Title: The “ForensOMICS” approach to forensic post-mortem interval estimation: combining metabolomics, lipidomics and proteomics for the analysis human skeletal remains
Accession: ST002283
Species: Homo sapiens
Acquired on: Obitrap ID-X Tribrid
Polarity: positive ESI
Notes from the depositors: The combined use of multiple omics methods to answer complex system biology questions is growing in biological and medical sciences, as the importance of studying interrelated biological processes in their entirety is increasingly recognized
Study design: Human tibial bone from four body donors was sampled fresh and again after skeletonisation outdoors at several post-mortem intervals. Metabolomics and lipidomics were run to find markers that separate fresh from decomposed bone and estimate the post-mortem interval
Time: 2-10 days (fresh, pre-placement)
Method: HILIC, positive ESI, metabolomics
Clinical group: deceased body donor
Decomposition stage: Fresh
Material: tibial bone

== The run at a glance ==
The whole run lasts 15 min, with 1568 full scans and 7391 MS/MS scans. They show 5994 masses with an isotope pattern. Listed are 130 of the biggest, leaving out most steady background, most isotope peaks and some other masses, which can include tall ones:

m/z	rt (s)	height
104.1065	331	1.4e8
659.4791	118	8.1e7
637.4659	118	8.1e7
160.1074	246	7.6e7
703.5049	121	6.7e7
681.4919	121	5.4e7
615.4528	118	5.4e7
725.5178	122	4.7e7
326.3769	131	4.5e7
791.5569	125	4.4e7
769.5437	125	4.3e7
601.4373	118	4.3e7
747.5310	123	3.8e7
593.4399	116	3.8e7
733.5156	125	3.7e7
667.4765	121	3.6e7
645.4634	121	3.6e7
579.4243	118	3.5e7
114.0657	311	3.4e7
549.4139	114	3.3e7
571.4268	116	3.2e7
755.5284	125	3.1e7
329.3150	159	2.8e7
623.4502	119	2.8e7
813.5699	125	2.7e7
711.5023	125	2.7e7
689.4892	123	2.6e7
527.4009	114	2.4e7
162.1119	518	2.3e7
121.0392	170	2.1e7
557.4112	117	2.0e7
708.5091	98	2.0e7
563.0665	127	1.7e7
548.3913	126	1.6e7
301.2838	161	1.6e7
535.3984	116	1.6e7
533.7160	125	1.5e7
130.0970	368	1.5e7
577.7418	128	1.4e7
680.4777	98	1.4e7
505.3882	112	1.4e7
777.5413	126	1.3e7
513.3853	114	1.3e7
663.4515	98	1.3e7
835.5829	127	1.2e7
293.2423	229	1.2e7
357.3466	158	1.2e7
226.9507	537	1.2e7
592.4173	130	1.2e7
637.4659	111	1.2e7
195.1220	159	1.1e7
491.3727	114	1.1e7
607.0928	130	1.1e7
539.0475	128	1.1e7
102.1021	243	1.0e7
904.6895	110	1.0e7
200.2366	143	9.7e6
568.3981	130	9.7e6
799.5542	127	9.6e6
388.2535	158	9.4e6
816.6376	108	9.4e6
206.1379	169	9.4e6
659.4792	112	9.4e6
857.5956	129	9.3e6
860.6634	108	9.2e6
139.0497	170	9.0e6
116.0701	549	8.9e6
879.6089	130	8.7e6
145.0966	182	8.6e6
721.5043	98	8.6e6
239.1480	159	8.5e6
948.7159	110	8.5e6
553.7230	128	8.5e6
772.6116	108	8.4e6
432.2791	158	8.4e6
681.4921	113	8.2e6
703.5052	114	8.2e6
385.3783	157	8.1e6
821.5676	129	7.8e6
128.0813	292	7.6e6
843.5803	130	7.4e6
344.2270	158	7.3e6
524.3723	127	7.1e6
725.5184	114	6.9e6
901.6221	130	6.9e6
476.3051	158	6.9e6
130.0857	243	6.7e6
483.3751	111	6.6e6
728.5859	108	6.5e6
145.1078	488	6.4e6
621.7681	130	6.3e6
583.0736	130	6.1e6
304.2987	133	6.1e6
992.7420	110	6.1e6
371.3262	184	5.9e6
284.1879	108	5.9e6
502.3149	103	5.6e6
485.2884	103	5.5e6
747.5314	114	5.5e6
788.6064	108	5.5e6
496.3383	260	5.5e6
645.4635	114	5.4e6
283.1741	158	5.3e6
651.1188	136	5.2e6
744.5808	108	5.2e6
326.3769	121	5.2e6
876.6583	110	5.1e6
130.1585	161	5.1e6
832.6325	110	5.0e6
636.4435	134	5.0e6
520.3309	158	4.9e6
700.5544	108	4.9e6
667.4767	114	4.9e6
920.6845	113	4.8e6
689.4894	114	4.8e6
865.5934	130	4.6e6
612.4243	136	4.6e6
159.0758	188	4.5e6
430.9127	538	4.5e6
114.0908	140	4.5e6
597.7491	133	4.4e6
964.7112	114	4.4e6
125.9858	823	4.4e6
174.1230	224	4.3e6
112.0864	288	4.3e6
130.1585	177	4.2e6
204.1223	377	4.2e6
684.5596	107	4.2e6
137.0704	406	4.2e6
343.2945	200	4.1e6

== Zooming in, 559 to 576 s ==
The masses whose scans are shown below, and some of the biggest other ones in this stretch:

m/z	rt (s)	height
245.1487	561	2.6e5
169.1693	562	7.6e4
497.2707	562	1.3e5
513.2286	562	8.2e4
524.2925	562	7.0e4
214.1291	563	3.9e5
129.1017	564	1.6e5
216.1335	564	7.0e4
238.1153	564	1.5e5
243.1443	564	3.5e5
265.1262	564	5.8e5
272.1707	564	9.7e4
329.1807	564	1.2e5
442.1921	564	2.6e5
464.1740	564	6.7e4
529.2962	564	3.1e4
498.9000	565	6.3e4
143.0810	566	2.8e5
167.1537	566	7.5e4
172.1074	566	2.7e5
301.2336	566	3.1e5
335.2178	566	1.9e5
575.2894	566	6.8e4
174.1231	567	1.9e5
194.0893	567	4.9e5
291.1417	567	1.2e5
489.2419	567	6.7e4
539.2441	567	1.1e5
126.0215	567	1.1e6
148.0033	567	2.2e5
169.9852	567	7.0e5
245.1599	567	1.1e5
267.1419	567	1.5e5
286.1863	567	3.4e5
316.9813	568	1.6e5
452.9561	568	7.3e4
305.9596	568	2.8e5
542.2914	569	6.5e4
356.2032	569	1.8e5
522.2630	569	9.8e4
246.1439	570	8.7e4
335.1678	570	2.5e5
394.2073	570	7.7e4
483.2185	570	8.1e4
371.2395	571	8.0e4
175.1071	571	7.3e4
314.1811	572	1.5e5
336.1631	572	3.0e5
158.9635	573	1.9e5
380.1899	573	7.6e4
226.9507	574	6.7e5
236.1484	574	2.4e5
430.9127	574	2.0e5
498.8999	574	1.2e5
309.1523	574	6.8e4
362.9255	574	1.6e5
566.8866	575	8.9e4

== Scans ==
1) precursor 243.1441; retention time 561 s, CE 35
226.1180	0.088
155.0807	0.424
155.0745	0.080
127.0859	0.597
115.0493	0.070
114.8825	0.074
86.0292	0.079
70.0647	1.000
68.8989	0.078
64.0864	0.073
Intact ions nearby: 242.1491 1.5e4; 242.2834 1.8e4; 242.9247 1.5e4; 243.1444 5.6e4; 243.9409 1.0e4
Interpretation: Ion C10H19N4O3+, likely [M+H]+ of C10H18N4O3; structure open. Estimated probability 0.98.
Structure candidates for C10H18N4O3 [M+H]+, most likely first: CC(NC(=O)C1CCCN1C(=O)CN)C(N)=O (in silico) 23%; other 77%
Peak formulas, by exact mass: 70.0647 C4H8N+ (C6H11N3O3 lost); 115.0493 C4H7N2O2+ (C6H12N2O lost); 127.0859 C6H11N2O+ (C4H8N2O2 lost); 155.0807 C7H11N2O2+ (C3H8N2O lost); 226.1180 C10H16N3O3+ (NH3 lost)

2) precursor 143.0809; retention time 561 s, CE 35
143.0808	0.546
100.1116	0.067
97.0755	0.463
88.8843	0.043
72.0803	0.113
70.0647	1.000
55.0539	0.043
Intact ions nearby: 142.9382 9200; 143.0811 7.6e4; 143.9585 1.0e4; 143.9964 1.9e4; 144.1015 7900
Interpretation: Ion formula C6H11N2O2+; adduct and structure open. Estimated probability 1.00. Class: Carboxylic acids and derivatives.
Peak formulas, by exact mass: 55.0539 C4H7+ (C2H4N2O2 lost); 70.0647 C4H8N+ (C2H3NO2 lost); 72.0803 C4H10N+ (C2HNO2 lost); 97.0755 C5H9N2+ (CH2O2 lost); 143.0808 C6H11N2O2+ (precursor)

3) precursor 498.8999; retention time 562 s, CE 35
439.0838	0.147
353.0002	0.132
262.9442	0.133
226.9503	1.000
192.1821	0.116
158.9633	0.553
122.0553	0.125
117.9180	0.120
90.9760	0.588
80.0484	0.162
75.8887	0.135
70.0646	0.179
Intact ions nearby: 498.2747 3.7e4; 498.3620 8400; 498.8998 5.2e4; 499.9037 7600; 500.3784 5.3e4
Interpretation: Reads as salt cluster ion. Estimated probability 0.96.

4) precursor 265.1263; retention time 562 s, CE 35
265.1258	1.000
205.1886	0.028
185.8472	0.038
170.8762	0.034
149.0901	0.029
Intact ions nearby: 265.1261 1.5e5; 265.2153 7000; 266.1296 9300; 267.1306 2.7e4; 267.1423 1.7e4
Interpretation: Comes out with scan 1, and together they fit one molecule, C10H18N4O3, as [M+H]+ there and [M+Na]+ here. The ion is then C10H18N4NaO3+.

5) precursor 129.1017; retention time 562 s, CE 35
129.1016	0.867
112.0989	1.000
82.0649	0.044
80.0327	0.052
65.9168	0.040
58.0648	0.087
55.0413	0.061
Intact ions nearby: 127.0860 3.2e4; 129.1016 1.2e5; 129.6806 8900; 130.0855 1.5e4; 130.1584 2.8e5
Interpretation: Ion formula C6H13N2O+; adduct and structure open. Possibly formed in the source. Estimated probability 0.99.
Peak formulas, by exact mass: 58.0648 C3H8N+ (C3H5NO lost); 82.0649 C5H8N+ (CH5NO lost); 129.1016 C6H13N2O+ (precursor)

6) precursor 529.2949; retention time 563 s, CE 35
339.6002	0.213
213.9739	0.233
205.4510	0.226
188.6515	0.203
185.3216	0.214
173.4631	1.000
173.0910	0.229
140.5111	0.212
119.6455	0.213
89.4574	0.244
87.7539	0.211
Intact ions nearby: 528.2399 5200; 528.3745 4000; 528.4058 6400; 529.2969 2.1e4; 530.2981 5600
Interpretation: Ion formula probably C23H41N6O8+. This scan alone may not settle the call. Much of the strong signal is not assigned to this ion.

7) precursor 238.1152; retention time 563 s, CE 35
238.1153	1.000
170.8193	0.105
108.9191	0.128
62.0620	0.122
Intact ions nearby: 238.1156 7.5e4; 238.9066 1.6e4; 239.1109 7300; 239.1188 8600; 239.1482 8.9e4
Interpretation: Ion formula C9H17N3NaO3+; adduct and structure open. This ion alone may not settle the call.

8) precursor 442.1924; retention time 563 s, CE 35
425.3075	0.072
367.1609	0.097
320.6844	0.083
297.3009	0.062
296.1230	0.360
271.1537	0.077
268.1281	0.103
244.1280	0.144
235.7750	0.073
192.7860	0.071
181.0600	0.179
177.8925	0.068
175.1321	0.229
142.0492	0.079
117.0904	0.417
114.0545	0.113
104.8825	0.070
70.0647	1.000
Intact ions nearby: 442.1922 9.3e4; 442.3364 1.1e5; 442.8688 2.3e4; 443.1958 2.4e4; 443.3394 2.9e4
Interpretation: Reads as metal adduct ion. Estimated probability 0.53. The spectrum may be mixed.

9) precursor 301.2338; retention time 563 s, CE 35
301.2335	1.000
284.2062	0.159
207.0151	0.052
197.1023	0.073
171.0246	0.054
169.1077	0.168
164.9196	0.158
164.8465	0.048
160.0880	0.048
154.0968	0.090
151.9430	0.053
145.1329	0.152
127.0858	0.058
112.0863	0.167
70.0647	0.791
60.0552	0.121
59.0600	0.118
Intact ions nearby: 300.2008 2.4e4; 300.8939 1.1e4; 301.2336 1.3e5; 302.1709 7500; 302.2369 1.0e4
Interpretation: Ion C13H29N6O2+, likely [M+H]+ of C13H28N6O2; structure open. Estimated probability 0.97. Class: Carboxylic acids and derivatives.
Structure candidates for C13H28N6O2 [M+H]+, most likely first: CC(C)CCNC(=O)CNC(=O)C(N)CCCN=C(N)N (in silico) 9%; CCC(C)CNC(=O)CNC(=O)C(N)CCCN=C(N)N (in silico) 8%; other 83%
Peak formulas, by exact mass: 59.0600 C2H7N2+; 70.0647 C4H8N+; 112.0863 C5H10N3+ (C8H19N3O2 lost); 127.0858 C6H11N2O+ (C7H18N4O lost); 145.1329 C7H17N2O+ (C6H12N4O lost); 154.0968 C7H12N3O+ (C6H17N3O lost); 169.1077 C7H13N4O+ (C6H16N2O lost); 284.2062 C13H26N5O2+ (NH3 lost); 301.2335 C13H29N6O2+ (precursor)

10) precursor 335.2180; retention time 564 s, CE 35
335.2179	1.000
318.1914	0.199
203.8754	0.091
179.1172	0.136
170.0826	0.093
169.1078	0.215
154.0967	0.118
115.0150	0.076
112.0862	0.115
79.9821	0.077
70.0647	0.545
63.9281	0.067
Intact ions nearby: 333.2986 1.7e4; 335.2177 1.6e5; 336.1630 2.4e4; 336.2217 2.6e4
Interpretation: Ion formula probably C16H27N6O2+. Estimated probability 0.51.
Structure candidates for C16H26N6O2 [M+H]+, most likely first: NC(N)=NCCCC(N)C(=O)NCC(=O)NCCc1ccccc1 (in silico) 14%; other 86%
Peak formulas, by exact mass: 70.0647 C4H8N+; 112.0862 C5H10N3+; 154.0967 C7H12N3O+ (C9H15N3O lost); 169.1078 C7H13N4O+ (C9H14N2O lost); 170.0826 C11H10N2+•; 179.1172 C10H15N2O+ (C6H12N4O lost); 318.1914 C16H24N5O2+ (NH3 lost); 335.2179 C16H27N6O2+ (precursor)

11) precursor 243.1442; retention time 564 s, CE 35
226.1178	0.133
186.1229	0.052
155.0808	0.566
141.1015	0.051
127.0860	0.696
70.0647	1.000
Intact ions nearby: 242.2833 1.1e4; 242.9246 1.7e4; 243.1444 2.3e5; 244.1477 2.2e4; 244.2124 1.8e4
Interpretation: Ion C10H19N4O3+, likely [M+H]+ of C10H18N4O3; structure open. Estimated probability 1.00.
Structure candidates for C10H18N4O3 [M+H]+, most likely first: CC(NC(=O)C1CCCN1C(=O)CN)C(N)=O (in silico) 23%; other 77%
Peak formulas, by exact mass: 70.0647 C4H8N+ (C6H11N3O3 lost); 127.0860 C6H11N2O+ (C4H8N2O2 lost); 141.1015 C7H13N2O+ (C3H6N2O2 lost); 155.0808 C7H11N2O2+ (C3H8N2O lost); 186.1229 C8H16N3O2+ (C2H3NO lost); 226.1178 C10H16N3O3+ (NH3 lost)

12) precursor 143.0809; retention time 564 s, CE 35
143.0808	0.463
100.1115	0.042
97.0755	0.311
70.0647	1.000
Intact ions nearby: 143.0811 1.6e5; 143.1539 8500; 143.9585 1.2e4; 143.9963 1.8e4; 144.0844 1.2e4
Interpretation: Ion formula C6H11N2O2+; adduct and structure open. Estimated probability 1.00.
Peak formulas, by exact mass: 70.0647 C4H8N+ (C2H3NO2 lost); 97.0755 C5H9N2+ (CH2O2 lost); 143.0808 C6H11N2O2+ (precursor)

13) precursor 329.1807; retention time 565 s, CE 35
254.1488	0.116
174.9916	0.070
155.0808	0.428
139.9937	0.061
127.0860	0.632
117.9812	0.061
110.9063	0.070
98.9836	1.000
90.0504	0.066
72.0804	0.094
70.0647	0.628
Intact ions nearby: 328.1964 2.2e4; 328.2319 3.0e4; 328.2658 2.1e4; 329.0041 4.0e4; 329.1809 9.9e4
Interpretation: Ion C14H25N4O5+, likely [M+H]+ of C14H24N4O5; structure open. Estimated probability 0.99. Class: Polypeptides.
Structure candidates for C14H24N4O5 [M+H]+, most likely first: CC(C)C(NC(=O)C1CCCN1C(=O)CN)C(=O)NCC(=O)O (in silico) 19%; other 81%
Peak formulas, by exact mass: 70.0647 C4H8N+; 72.0804 C4H10N+; 127.0860 C6H11N2O+; 155.0808 C7H11N2O2+ (C7H14N2O3 lost); 254.1488 C12H20N3O3+ (C2H5NO2 lost)

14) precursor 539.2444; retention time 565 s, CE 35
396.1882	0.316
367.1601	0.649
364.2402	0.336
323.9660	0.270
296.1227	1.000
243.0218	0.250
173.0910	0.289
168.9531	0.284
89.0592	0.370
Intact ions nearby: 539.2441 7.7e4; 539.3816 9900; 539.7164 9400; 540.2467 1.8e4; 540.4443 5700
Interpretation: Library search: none. No formula scored well.

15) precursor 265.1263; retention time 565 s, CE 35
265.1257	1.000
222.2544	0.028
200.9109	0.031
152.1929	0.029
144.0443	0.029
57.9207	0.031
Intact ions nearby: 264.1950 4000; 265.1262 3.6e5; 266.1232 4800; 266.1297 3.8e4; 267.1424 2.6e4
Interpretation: Comes out with scan 1, and the two masses fit one molecule, C10H18N4O3, as [M+H]+ there and [M+Na]+ here. So this ion is probably C10H18N4NaO3+.

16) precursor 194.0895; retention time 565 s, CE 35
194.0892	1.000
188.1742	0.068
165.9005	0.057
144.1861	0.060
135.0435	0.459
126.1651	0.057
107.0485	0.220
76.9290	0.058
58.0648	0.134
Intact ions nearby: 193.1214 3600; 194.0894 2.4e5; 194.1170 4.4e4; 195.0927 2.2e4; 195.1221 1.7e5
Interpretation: Ion formula probably C7H13N3NaO2+.

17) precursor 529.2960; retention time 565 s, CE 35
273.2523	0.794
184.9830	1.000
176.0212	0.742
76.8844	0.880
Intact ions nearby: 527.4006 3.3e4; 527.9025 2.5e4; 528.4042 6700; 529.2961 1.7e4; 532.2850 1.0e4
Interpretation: Ion formula probably C23H41N6O8+. This scan alone may not settle the call.

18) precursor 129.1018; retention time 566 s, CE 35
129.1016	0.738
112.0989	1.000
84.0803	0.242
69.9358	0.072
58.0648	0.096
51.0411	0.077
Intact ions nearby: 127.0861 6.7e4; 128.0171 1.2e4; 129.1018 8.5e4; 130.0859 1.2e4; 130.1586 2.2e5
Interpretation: Ion C6H13N2O+, likely [M+H]+ of C6H12N2O; structure open. Estimated probability 0.85.
Structure candidates for C6H12N2O [M+H]+, most likely first: NC1CCCCNC1=O 18%; 4-hydroxy-1,5-dimethyl-2,3-dihydropyrazine, CC1=CN(C)CCN1O 5%; N-(1-methylpiperidin-3-ylidene)hydroxylamine, CN1CCCC(=NO)C1 4%; other 73%
Peak formulas, by exact mass: 58.0648 C3H8N+ (C3H5NO lost); 84.0803 C5H10N+ (CH3NO lost); 129.1016 C6H13N2O+ (precursor)

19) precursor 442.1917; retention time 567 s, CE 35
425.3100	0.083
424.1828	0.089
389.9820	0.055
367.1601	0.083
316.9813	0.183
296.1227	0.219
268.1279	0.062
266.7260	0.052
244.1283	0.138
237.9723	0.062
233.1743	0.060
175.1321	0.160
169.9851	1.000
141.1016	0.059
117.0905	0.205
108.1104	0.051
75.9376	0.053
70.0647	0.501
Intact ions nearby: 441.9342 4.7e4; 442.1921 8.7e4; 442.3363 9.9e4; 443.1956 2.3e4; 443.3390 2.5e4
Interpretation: Ion C18H28N5O8+, likely [M+H]+ of C18H27N5O8; structure open. This scan alone may not settle the call. Estimated probability 0.71. The spectrum may be mixed.
Peak formulas, by exact mass: 70.0647 C4H8N+; 117.0905 C6H13O2+; 141.1016 C7H13N2O+; 175.1321 C9H19O3+; 244.1283 C10H18N3O4+ (C8H10N2O4 lost); 268.1279 C12H18N3O4+ (C6H10N2O4 lost); 296.1227 C13H18N3O5+ (C5H10N2O3 lost); 367.1601 C16H23N4O6+ (C2H5NO2 lost)

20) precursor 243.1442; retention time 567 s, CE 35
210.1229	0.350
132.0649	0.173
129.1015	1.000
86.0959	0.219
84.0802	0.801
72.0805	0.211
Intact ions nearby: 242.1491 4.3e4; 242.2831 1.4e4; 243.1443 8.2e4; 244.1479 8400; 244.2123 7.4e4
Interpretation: Ion formula probably C10H19N4O3+. Estimated probability 0.80.
Peak formulas, by exact mass: 72.0805 C4H10N+ (C6H9N3O3 lost); 84.0802 C5H10N+ (C5H9N3O3 lost); 86.0959 C5H12N+ (C5H7N3O3 lost); 129.1015 C6H13N2O+ (C4H6N2O2 lost); 132.0649 C5H10NO3+ (C5H9N3 lost)

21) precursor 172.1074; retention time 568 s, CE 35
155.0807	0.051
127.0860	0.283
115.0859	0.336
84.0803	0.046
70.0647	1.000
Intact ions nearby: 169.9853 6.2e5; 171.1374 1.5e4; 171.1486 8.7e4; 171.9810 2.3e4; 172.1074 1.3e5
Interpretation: Ion formula C7H14N3O2+; adduct and structure open. Estimated probability 1.00. Class: Carboxylic acids and derivatives.
Peak formulas, by exact mass: 70.0647 C4H8N+ (C3H6N2O2 lost); 84.0803 C5H10N+ (C2H4N2O2 lost); 115.0859 C5H11N2O+ (C2H3NO lost); 127.0860 C6H11N2O+ (CH3NO lost); 155.0807 C7H11N2O2+ (NH3 lost)

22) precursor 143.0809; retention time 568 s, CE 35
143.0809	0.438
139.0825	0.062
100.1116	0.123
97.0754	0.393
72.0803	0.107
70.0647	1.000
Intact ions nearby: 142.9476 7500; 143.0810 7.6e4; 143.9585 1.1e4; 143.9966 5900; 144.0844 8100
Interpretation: Ion formula C6H11N2O2+; adduct and structure open. Estimated probability 1.00. Class: Carboxylic acids and derivatives.
Peak formulas, by exact mass: 70.0647 C4H8N+ (C2H3NO2 lost); 72.0803 C4H10N+ (C2HNO2 lost); 97.0754 C5H9N2+ (CH2O2 lost); 143.0809 C6H11N2O2+ (precursor)

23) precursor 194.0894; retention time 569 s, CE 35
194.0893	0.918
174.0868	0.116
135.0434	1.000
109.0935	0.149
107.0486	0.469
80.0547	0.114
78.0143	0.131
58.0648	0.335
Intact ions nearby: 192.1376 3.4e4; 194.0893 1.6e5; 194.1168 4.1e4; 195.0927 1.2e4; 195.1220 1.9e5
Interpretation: Ion formula probably C7H13N3NaO2+.

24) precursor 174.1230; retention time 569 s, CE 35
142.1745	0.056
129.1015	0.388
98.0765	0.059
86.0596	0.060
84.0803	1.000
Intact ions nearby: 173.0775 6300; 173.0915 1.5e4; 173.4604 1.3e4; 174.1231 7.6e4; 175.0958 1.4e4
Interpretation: Ion C7H16N3O2+, likely [M+H]+ of C7H15N3O2; structure open. Estimated probability 0.90.
Peak formulas, by exact mass: 84.0803 C5H10N+ (C2H6N2O2 lost); 86.0596 C4H8NO+ (C3H8N2O lost); 129.1015 C6H13N2O+ (CH3NO lost)

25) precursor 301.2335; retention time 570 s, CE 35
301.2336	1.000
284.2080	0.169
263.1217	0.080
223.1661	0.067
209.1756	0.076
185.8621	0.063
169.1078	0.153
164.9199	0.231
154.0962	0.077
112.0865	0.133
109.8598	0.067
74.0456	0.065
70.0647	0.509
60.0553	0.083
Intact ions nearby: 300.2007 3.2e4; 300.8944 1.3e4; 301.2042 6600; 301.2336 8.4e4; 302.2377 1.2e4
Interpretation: Ion C13H29N6O2+, likely [M+H]+ of C13H28N6O2; structure open. Estimated probability 0.93. Class: Carboxylic acids and derivatives. This scan alone may not settle the call.
Structure candidates for C13H28N6O2 [M+H]+, most likely first: CC(C)CCNC(=O)CNC(=O)C(N)CCCN=C(N)N (in silico) 8%; CCC(C)CNC(=O)CNC(=O)C(N)CCCN=C(N)N (in silico) 7%; other 85%
Peak formulas, by exact mass: 70.0647 C4H8N+; 112.0865 C5H10N3+ (C8H19N3O2 lost); 154.0962 C7H12N3O+ (C6H17N3O lost); 169.1078 C7H13N4O+ (C6H16N2O lost); 209.1756 C11H21N4+ (C2H8N2O2 lost); 223.1661 C10H19N6+; 301.2336 C13H29N6O2+ (precursor)

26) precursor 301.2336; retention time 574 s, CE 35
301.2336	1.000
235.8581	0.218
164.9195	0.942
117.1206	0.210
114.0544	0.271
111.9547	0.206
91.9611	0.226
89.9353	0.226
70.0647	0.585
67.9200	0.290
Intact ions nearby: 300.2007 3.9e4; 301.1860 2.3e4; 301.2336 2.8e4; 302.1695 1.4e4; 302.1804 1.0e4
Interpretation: Ion formula C13H29N6O2+; adduct and structure open. This scan alone may not settle the call.

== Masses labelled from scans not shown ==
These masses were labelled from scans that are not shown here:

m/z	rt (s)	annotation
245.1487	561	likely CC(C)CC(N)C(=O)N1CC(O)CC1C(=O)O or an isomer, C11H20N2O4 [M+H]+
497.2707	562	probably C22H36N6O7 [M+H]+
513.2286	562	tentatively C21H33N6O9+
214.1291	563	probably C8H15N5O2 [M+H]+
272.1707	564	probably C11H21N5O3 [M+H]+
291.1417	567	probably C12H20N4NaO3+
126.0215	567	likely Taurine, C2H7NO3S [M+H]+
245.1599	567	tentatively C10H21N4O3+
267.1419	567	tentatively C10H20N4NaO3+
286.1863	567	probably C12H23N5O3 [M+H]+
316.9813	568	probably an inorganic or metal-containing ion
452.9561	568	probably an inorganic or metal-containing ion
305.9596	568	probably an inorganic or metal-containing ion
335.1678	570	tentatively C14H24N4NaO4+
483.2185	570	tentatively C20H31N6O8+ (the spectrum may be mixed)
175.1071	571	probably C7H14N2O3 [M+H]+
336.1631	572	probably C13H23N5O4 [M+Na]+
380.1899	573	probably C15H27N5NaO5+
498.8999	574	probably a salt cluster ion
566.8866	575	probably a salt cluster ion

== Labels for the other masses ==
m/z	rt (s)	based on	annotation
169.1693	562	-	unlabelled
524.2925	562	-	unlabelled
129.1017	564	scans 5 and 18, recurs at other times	probably C6H12N2O [M+H]+ (perhaps background, or a peak's tail)
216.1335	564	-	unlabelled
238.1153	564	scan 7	probably C9H17N3NaO3+
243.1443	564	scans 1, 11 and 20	probably C10H18N4O3 [M+H]+
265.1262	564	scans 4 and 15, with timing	probably [M+Na]+ of the molecule that gives 243.1443 (C10H18N4O3)
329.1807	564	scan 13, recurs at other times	probably C14H24N4O5 [M+H]+ (perhaps background, or a peak's tail)
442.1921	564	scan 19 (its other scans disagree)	probably C18H27N5O8 [M+H]+ (the spectrum may be mixed)
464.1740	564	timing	probably [M+Na]+ of the molecule that gives 442.1921 (C18H27N5O8)
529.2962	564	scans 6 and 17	tentatively C23H41N6O8+ (the spectrum may be mixed)
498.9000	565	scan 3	probably a salt cluster ion
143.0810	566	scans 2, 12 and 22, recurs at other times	C6H11N2O2+ (perhaps background, or a peak's tail)
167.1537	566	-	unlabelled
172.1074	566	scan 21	C7H14N3O2+
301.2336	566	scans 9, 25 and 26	probably C13H28N6O2 [M+H]+
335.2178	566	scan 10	tentatively C16H27N6O2+
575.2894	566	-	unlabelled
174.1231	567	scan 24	probably C7H15N3O2 [M+H]+
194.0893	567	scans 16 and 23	tentatively C7H13N3NaO2+
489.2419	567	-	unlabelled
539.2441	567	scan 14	unlabelled
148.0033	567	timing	probably [M+Na]+ of the molecule that gives 126.0215 (likely Taurine)
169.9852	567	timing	probably [M+2Na-H]+ of the molecule that gives 126.0215 (likely Taurine)
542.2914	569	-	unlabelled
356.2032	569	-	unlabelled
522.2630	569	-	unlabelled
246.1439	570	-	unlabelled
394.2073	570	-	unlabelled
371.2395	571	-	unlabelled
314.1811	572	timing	probably [M+H]+ of the molecule that gives 336.1631 (C13H23N5O4)
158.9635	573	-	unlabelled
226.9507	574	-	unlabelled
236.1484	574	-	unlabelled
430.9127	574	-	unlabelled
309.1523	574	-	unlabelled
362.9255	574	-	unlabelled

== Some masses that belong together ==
- At 564 s, 2 masses probably come from one molecule, C10H18N4O3: 243.1443 [M+H]+ and 265.1262 [M+Na]+.
- At 564 s, 2 masses probably come from one molecule, C18H27N5O8: 442.1921 [M+H]+ and 464.1740 [M+Na]+.
- At 567 s, 3 masses probably come from one molecule, likely Taurine (C2H7NO3S): 126.0215 [M+H]+, 148.0033 [M+Na]+ and 169.9852 [M+2Na-H]+.
- At 572 s, 2 masses probably come from one molecule, C13H23N5O4: 336.1631 [M+Na]+ and 314.1811 [M+H]+.